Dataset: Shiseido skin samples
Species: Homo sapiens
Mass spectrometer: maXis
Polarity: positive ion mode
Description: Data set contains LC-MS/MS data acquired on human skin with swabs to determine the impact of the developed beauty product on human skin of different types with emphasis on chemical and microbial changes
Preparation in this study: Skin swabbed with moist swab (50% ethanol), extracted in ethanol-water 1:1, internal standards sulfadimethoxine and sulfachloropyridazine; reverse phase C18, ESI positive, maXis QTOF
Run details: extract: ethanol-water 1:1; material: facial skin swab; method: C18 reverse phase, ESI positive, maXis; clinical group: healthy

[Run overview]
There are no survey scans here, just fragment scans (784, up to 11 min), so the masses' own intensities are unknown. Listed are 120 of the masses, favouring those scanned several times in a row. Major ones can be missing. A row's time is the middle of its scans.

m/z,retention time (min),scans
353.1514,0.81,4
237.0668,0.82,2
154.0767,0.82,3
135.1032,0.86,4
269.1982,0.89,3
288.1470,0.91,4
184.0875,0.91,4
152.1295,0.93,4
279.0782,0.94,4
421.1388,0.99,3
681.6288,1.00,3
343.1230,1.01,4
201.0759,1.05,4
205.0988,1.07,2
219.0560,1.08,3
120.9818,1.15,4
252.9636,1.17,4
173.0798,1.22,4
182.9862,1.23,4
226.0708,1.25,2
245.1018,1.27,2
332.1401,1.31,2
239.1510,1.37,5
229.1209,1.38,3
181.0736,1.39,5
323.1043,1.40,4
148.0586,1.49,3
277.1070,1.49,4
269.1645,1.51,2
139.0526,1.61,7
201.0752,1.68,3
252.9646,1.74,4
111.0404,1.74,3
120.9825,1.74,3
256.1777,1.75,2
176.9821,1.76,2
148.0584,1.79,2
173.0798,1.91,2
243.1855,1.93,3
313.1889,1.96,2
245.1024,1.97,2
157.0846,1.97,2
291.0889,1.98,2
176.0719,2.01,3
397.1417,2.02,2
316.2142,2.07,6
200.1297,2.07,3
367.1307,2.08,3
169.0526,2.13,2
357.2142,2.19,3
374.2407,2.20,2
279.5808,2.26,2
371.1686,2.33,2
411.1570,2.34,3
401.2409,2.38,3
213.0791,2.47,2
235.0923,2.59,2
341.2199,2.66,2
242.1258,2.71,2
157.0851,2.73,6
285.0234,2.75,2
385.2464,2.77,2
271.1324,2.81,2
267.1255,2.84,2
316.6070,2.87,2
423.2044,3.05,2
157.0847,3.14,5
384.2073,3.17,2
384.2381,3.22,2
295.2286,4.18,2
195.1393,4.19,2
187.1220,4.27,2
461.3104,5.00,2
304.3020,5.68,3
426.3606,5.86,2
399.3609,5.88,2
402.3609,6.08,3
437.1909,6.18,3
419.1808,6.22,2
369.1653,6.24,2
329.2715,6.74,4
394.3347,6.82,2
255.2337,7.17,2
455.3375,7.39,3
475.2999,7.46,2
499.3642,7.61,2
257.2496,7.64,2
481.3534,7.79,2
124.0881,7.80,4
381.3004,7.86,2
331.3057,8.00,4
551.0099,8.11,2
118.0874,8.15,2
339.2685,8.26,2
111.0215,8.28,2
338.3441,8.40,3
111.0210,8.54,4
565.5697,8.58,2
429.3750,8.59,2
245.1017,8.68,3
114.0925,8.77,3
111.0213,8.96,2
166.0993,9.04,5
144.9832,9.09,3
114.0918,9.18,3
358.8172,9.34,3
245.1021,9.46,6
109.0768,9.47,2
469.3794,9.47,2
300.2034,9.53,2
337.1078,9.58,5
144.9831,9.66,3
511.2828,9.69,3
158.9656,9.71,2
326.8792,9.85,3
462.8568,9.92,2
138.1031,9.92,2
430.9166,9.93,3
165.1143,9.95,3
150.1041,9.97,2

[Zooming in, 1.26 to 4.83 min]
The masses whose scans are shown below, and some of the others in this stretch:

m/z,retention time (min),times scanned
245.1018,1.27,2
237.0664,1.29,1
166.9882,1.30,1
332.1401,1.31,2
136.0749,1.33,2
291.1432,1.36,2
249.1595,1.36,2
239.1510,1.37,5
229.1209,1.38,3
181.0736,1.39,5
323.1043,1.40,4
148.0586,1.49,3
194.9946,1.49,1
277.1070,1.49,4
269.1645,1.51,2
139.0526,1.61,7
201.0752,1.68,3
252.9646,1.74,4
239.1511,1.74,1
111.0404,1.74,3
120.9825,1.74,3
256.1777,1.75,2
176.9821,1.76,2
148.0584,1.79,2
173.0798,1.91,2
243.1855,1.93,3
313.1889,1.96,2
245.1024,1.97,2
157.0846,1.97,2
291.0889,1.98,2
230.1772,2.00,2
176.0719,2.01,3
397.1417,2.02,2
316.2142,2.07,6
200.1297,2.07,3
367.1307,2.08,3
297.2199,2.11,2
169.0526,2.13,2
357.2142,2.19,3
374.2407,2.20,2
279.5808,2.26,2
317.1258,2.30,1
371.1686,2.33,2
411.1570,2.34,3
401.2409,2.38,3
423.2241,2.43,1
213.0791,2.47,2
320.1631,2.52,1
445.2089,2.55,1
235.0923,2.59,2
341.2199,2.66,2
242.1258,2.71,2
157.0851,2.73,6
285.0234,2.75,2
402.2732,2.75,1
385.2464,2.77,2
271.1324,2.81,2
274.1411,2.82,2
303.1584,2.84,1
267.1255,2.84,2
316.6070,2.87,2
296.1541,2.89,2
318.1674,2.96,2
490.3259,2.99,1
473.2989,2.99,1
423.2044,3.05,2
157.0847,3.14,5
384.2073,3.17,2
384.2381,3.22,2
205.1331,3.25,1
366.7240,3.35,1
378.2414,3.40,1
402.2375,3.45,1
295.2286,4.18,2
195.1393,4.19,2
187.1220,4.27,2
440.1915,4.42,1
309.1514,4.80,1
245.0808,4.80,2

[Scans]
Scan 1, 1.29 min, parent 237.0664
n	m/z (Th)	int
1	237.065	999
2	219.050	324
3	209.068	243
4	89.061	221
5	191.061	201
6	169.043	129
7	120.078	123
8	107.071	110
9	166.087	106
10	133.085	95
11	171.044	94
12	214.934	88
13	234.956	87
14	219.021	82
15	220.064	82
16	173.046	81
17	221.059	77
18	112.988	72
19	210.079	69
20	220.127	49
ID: Best ion formula, uncertain: C14H9N2O2+. This scan alone may not settle the call.

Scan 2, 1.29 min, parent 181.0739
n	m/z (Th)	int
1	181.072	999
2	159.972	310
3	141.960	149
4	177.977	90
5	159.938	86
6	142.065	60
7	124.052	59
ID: Reads as inorganic or metal-containing ion.

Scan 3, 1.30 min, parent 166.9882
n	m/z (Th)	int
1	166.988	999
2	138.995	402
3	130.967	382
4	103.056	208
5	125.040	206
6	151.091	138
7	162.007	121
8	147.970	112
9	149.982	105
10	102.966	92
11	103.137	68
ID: Reads as inorganic or metal-containing ion. This scan alone may not settle the call.

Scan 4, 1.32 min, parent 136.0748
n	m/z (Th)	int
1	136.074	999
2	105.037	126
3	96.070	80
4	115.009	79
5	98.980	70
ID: Best ion formula, uncertain: C6H11NNaO+. This ion alone may not settle the call.

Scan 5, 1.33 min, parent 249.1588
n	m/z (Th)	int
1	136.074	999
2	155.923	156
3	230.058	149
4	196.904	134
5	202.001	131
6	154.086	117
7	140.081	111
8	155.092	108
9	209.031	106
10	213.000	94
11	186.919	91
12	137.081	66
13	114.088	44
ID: Ion formula C12H22N2NaO2+; adduct and structure open. This ion alone may not settle the call.
Annotated peaks: m/z 154.086 C8H12NO2+ (loss of C4H10NNa)

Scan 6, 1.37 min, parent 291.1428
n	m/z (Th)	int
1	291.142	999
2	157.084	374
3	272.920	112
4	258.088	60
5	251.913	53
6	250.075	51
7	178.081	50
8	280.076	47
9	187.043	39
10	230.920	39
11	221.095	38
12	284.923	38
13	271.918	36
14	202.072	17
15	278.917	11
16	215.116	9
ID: Best ion formula, uncertain: C11H24NaO7+. This ion alone may not settle the call.

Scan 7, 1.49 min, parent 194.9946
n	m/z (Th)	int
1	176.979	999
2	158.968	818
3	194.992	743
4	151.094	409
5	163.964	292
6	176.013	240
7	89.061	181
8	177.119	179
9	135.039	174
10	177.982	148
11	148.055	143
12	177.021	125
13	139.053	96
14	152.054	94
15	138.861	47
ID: Reads as inorganic or metal-containing ion. This scan alone may not settle the call.

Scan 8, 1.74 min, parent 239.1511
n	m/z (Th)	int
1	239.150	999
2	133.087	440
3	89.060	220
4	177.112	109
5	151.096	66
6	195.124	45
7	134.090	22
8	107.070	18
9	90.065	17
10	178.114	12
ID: C10H22O6, seen as [M+H]+; assigned to pentaethylene glycol, OCCOCCOCCOCCOCCO. Likely class: Organooxygen compounds.
Annotated peaks: m/z 89.060 C4H9O2+ (*CCOCCO); m/z 107.070 C4H11O3+ (*OCCOCCO); m/z 133.087 C6H13O3+ (*CCOCCOCCO); m/z 151.096 C6H15O4+ (*OCCOCCOCCO); m/z 177.112 C8H17O4+ (*CCOCCOCCOCCO); m/z 195.124 C8H19O5+ (loss of C2H4O); m/z 239.150 C10H23O6+ (precursor)
Structure candidates for C10H22O6 [M+H]+, most likely first: pentaethylene glycol, OCCOCCOCCOCCOCCO: 0.93; other: 0.07

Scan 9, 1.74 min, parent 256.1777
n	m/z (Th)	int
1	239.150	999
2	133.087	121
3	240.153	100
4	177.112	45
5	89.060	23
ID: Elutes with scan 8, and the two masses fit one molecule, C10H22O6, as [M+H]+ there and [M+NH4]+ here. [M+NH4]+ of C10H22O6; best candidate, uncertain: pentaethylene glycol, OCCOCCOCCOCCOCCO. This scan alone may not settle the call.
Annotated peaks: m/z 133.087 C6H13O3+; m/z 177.112 C8H17O4+; m/z 239.150 C10H23O6+ (loss of NH3)
Structure candidates for C10H22O6 [M+NH4]+, most likely first: pentaethylene glycol, OCCOCCOCCOCCOCCO: 0.70; other: 0.30

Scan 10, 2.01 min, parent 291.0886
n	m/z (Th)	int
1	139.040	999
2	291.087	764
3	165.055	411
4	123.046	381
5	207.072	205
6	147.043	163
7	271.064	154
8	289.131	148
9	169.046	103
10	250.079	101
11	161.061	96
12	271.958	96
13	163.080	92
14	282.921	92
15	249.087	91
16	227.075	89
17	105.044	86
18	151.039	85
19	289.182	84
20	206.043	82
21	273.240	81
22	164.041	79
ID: Ion C15H15O6+, likely [M+H]+ of C15H14O6; structure open.
Annotated peaks: m/z 139.040 C7H7O3+ (loss of C8H8O3); m/z 147.043 C9H7O2+ (loss of C6H8O4); m/z 151.039 C8H7O3+ (loss of C7H8O3); m/z 161.061 C10H9O2+ (loss of C5H6O4); m/z 165.055 C9H9O3+ (loss of C6H6O3); m/z 291.087 C15H15O6+ (precursor)
Structure candidates for C15H14O6 [M+H]+, most likely first: epicatechin, Oc1cc(O)c2c(c1)OC(c1ccc(O)c(O)c1)C(O)C2: 0.10; 3`,4,4`,5,7-Pentahydroxyflavan, Oc1cc(O)c2c(c1)OC(c1ccc(O)c(O)c1)CC2O: 0.05; other: 0.85

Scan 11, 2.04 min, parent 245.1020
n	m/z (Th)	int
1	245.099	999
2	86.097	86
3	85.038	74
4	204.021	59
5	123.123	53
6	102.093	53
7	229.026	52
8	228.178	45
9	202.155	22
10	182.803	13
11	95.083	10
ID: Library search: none. No confident formula. Small ions: 102.093 C5H12NO+, 86.097 C5H12N+, 85.038 C3H5N2O+.

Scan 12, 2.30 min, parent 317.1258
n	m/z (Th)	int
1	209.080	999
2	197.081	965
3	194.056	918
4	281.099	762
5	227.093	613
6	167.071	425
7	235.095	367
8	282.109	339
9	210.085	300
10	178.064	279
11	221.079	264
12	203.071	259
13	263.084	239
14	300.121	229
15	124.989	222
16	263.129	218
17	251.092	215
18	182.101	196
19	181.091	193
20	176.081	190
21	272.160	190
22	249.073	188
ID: Best ion formula, uncertain: C14H21O8+. Possibly formed in the source.
Annotated peaks: m/z 167.071 C9H11O3+ (loss of C5H10O5); m/z 197.081 C10H13O4+ (loss of C4H8O4); m/z 203.071 C12H11O3+; m/z 209.080 C11H13O4+ (loss of C3H8O4); m/z 221.079 C12H13O4+; m/z 227.093 C11H15O5+ (loss of C3H6O3); m/z 235.095 C13H15O4+; m/z 251.092 C13H15O5+; m/z 281.099 C14H17O6+ (loss of 2 H2O)

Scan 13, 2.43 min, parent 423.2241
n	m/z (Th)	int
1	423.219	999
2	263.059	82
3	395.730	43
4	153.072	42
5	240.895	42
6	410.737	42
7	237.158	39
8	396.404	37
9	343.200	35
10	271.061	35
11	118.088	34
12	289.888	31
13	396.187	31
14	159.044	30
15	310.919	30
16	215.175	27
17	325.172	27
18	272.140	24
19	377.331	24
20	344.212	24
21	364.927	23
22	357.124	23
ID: Best ion formula, uncertain: C17H36NaO10+. This ion alone may not settle the call.

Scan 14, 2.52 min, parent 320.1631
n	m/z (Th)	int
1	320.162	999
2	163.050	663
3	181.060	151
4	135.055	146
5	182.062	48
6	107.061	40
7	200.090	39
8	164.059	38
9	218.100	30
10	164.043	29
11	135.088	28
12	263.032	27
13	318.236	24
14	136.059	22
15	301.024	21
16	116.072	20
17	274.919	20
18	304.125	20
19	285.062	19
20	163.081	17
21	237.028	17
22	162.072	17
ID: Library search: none. Candidate ion formulas, none certain: C16H22N3O4+ 0.23.

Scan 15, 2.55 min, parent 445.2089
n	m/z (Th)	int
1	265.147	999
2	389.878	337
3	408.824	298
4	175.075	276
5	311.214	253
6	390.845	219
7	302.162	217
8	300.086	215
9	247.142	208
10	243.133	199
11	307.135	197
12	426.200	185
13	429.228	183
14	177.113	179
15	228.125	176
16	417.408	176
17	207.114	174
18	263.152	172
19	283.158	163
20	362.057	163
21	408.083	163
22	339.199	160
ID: Ion formula C21H33O10+; adduct and structure open. This scan alone may not settle the call. Some main peaks are unassigned, so the spectrum may be mixed.

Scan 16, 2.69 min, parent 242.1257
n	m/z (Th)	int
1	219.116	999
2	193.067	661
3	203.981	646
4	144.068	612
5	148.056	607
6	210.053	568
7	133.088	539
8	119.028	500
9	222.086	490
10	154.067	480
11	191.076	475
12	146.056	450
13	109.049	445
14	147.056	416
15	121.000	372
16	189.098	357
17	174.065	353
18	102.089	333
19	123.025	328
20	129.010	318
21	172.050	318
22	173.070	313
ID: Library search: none. No confident formula. Neutral losses: C5H8 to 174.065.

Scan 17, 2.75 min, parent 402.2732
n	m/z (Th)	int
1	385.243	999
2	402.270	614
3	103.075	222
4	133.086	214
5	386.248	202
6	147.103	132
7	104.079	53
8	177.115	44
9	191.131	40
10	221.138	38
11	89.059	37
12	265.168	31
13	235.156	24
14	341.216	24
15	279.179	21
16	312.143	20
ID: [M+NH4]+ of C17H36O9; best candidate, uncertain: COCCOCCOCCOCCOCCOCCOCCOCCO.
Annotated peaks: m/z 103.075 C5H11O2+; m/z 133.086 C6H13O3+; m/z 147.103 C7H15O3+; m/z 385.243 C17H37O9+ (loss of NH3); m/z 402.270 C17H40NO9+ (precursor)
Structure candidates for C17H36O9 [M+NH4]+, most likely first: COCCOCCOCCOCCOCCOCCOCCOCCO: 0.52; other: 0.48

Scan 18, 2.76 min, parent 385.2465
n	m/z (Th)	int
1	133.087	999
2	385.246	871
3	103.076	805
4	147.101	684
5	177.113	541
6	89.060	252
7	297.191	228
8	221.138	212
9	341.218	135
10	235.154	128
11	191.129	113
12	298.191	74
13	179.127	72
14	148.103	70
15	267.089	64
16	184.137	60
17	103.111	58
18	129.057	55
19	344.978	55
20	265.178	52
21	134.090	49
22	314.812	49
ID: Appears at about the same time as scan 17, and together they fit one molecule, C17H36O9, as [M+NH4]+ there and [M+H]+ here. [M+H]+ of C17H36O9; best candidate, uncertain: COCCOCCOCCOCCOCCOCCOCCOCCO.
Annotated peaks: m/z 89.060 C4H9O2+; m/z 103.076 C5H11O2+; m/z 103.111 C6H15O+; m/z 133.087 C6H13O3+; m/z 147.101 C7H15O3+; m/z 177.113 C8H17O4+; m/z 179.127 C8H19O4+; m/z 191.129 C9H19O4+ (loss of C8H18O5); m/z 221.138 C10H21O5+ (loss of C7H16O4); m/z 235.154 C11H23O5+ (loss of C6H14O4); m/z 265.178 C16H25O3+; m/z 297.191 C13H29O7+ (loss of C4H8O2); m/z 341.218 C15H33O8+ (loss of C2H4O); m/z 385.246 C17H37O9+ (precursor)
Structure candidates for C17H36O9 [M+H]+, most likely first: COCCOCCOCCOCCOCCOCCOCCOCCO: 0.68; other: 0.32

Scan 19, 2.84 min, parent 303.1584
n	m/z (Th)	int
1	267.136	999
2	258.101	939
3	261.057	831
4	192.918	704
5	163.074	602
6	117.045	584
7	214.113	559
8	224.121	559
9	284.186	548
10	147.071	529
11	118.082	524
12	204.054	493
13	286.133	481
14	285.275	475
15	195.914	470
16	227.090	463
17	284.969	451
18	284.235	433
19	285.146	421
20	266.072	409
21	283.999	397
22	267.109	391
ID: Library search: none. No confident formula. Neutral losses: NH3 to 286.133, H2O to 285.146, 2 H2O to 267.136, C2H7N to 258.101.

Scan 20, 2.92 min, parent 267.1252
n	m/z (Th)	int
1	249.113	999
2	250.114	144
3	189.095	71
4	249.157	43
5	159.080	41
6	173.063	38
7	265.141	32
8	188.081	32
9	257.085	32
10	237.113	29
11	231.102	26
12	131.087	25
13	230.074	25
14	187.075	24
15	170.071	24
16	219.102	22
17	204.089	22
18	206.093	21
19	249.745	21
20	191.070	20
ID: Ion C14H19O5+, likely [M+H]+ of C14H18O5; structure open.
Annotated peaks: m/z 159.080 C11H11O+ (loss of C3H8O4); m/z 249.113 C14H17O4+ (loss of H2O)

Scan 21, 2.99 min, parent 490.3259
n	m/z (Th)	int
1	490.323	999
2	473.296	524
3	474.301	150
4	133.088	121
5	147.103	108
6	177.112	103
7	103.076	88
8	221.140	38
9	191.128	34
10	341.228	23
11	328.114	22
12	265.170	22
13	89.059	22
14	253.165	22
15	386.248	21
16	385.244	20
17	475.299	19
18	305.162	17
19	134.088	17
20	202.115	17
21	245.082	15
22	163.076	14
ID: Ion formula C21H48NO11+; adduct and structure open.
Annotated peaks: m/z 89.059 C4H9O2+; m/z 103.076 C5H11O2+; m/z 147.103 C7H15O3+; m/z 177.112 C8H17O4+; m/z 191.128 C9H19O4+; m/z 221.140 C10H21O5+; m/z 253.165 C11H25O6+; m/z 473.296 C21H45O11+ (loss of NH3); m/z 490.323 C21H48NO11+ (precursor)

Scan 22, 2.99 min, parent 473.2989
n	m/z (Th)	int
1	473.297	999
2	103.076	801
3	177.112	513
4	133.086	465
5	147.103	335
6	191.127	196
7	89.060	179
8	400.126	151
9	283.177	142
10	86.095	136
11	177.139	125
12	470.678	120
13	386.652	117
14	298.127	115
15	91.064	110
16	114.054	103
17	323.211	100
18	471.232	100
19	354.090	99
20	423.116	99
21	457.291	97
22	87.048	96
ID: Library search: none. No confident formula. Small ions: 89.060 C4H9O2+, 86.095 C5H12N+.

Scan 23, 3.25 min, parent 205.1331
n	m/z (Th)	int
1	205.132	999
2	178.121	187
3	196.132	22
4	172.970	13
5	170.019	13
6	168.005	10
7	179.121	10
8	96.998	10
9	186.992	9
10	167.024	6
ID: Ion formula C10H18N2NaO+; adduct and structure open.
Annotated peaks: m/z 178.121 C9H17NNaO+ (loss of HCN); m/z 205.132 C10H18N2NaO+ (precursor)

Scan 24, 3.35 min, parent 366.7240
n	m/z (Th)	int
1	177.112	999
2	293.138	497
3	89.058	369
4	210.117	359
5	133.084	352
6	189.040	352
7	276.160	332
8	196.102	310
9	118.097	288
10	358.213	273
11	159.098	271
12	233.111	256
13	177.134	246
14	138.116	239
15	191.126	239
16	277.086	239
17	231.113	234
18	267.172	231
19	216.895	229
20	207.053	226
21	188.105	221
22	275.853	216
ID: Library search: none. No confident formula. Small ions: 118.097 C4H12N3O+, 89.058 C4H9O2+.

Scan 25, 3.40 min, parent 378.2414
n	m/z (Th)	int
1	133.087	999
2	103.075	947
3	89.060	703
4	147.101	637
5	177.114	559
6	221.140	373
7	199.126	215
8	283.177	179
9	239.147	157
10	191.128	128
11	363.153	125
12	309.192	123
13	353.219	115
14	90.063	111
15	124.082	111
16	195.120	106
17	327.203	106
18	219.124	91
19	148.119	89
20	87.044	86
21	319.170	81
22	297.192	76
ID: Best ion formula, uncertain: C20H32N3O4+.
Annotated peaks: m/z 87.044 C4H7O2+; m/z 103.075 C5H11O2+; m/z 147.101 C7H15O3+; m/z 191.128 C9H19O4+ (loss of C11H13N3)

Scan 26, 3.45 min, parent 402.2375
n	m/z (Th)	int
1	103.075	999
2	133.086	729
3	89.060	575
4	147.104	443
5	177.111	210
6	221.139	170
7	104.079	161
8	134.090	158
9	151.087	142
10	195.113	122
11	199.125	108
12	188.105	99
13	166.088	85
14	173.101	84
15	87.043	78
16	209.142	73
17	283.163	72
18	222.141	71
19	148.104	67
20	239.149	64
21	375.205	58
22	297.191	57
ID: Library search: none. No confident formula. Small ions: 89.060 C4H9O2+, 87.043 C4H7O2+.

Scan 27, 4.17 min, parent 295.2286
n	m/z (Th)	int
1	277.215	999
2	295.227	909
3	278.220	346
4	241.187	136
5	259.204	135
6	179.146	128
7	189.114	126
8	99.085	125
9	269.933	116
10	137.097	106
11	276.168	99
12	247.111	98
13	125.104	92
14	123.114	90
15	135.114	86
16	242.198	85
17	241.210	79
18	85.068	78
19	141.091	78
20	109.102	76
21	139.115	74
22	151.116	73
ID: Ion formula C18H31O3+; adduct and structure open.
Annotated peaks: m/z 109.102 C8H13+ (loss of C10H18O3); m/z 137.097 C9H13O+ (loss of C9H18O2); m/z 141.091 C8H13O2+ (loss of C10H18O); m/z 259.204 C18H27O+ (loss of 2 H2O); m/z 277.215 C18H29O2+ (loss of H2O); m/z 295.227 C18H31O3+ (precursor)

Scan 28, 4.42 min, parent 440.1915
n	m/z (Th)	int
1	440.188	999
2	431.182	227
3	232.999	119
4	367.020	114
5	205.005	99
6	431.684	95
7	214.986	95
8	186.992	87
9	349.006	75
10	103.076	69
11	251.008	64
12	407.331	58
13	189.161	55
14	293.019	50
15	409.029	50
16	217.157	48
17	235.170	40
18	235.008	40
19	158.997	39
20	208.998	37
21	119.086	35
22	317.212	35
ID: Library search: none. No confident formula.

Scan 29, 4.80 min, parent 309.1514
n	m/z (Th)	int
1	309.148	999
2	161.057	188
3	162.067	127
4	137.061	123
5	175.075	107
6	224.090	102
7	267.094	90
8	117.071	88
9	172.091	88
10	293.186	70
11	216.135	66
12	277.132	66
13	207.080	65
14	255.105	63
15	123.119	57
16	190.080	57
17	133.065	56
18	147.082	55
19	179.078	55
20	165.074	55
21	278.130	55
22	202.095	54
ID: Best ion formula, uncertain: C20H21O3+. This scan alone may not settle the call.

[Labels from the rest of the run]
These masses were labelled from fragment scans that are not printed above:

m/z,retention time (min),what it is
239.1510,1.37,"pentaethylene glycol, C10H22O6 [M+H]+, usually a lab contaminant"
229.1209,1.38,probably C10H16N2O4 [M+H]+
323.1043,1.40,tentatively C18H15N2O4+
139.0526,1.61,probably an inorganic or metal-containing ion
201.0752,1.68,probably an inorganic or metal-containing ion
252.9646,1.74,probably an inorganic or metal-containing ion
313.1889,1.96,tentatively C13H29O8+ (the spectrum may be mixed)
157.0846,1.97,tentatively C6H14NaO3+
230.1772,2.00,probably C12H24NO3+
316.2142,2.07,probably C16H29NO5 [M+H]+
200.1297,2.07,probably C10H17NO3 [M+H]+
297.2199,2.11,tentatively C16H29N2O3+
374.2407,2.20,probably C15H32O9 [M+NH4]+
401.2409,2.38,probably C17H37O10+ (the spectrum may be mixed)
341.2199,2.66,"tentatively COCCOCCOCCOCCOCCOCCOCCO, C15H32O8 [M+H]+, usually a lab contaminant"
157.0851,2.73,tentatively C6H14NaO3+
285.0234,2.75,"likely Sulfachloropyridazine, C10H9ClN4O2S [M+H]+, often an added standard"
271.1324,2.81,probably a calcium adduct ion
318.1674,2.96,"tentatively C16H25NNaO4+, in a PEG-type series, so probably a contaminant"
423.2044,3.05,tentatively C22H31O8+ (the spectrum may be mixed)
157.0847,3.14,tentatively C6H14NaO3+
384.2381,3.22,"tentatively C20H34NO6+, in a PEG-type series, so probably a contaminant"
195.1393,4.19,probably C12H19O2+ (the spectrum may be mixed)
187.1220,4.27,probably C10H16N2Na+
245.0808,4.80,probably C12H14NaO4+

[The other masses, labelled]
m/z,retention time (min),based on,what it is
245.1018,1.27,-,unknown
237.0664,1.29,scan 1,tentatively C14H9N2O2+
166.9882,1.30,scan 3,probably an inorganic or metal-containing ion
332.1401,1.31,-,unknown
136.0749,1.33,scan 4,tentatively C6H11NNaO+
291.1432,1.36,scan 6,tentatively C11H24NaO7+
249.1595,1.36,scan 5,probably C12H22N2NaO2+
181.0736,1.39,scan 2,probably an inorganic or metal-containing ion
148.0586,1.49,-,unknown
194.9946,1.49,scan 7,probably an inorganic or metal-containing ion
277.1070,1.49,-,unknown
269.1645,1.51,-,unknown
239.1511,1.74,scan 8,"pentaethylene glycol, C10H22O6 [M+H]+, usually a lab contaminant"
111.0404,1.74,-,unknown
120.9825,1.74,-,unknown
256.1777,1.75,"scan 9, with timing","probably [M+NH4]+ of the molecule that gives 239.1511 (pentaethylene glycol), usually a lab contaminant"
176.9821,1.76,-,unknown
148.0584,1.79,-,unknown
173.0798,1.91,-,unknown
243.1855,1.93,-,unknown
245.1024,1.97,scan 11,unknown
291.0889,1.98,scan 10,probably C15H14O6 [M+H]+
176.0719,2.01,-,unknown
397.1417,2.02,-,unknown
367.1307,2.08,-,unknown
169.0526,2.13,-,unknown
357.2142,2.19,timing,probably [M+H]+ of the molecule that gives 374.2407 (C15H32O9)
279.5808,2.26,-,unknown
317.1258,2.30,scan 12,tentatively C14H21O8+
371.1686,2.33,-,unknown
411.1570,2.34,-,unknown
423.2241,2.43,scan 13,tentatively C17H36NaO10+
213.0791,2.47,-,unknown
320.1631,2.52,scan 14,unknown
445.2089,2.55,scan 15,probably C21H33O10+ (the spectrum may be mixed)
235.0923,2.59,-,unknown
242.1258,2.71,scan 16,unknown
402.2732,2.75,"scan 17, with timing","probably [M+NH4]+ of the molecule that gives 385.2464 (tentatively COCCOCCOCCOCCOCCOCCOCCOCCO), usually a lab contaminant"
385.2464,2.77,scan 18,"tentatively COCCOCCOCCOCCOCCOCCOCCOCCO, C17H36O9 [M+H]+, usually a lab contaminant"
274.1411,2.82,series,"likely a PEG-type polymer or detergent, one of a series with steps of C2H4O"
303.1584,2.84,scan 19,unknown
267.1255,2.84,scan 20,probably C14H18O5 [M+H]+
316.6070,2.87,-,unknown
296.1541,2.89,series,"likely a PEG-type polymer or detergent, one of a series with steps of C2H4O"
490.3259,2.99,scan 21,"C21H48NO11+, in a PEG-type series, so probably a contaminant"
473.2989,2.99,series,"likely a PEG-type polymer or detergent, one of a series with steps of C2H4O"
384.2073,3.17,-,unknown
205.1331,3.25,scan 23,C10H18N2NaO+
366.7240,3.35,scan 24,unknown
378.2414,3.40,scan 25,tentatively C20H32N3O4+
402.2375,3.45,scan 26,unknown
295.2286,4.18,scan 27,C18H31O3+
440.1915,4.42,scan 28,unknown
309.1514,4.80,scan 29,tentatively C20H21O3+

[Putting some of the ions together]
- At 1.74 min, 2 masses probably come from one molecule, pentaethylene glycol (C10H22O6), usually a lab contaminant: 239.1511 [M+H]+ and 256.1777 [M+NH4]+.
- At 2.20 min, 2 masses probably come from one molecule, C15H32O9: 374.2407 [M+NH4]+ and 357.2142 [M+H]+.
- At 2.77 min, 2 masses probably come from one molecule, tentatively COCCOCCOCCOCCOCCOCCOCCOCCO (C17H36O9), usually a lab contaminant: 385.2464 [M+H]+ and 402.2732 [M+NH4]+.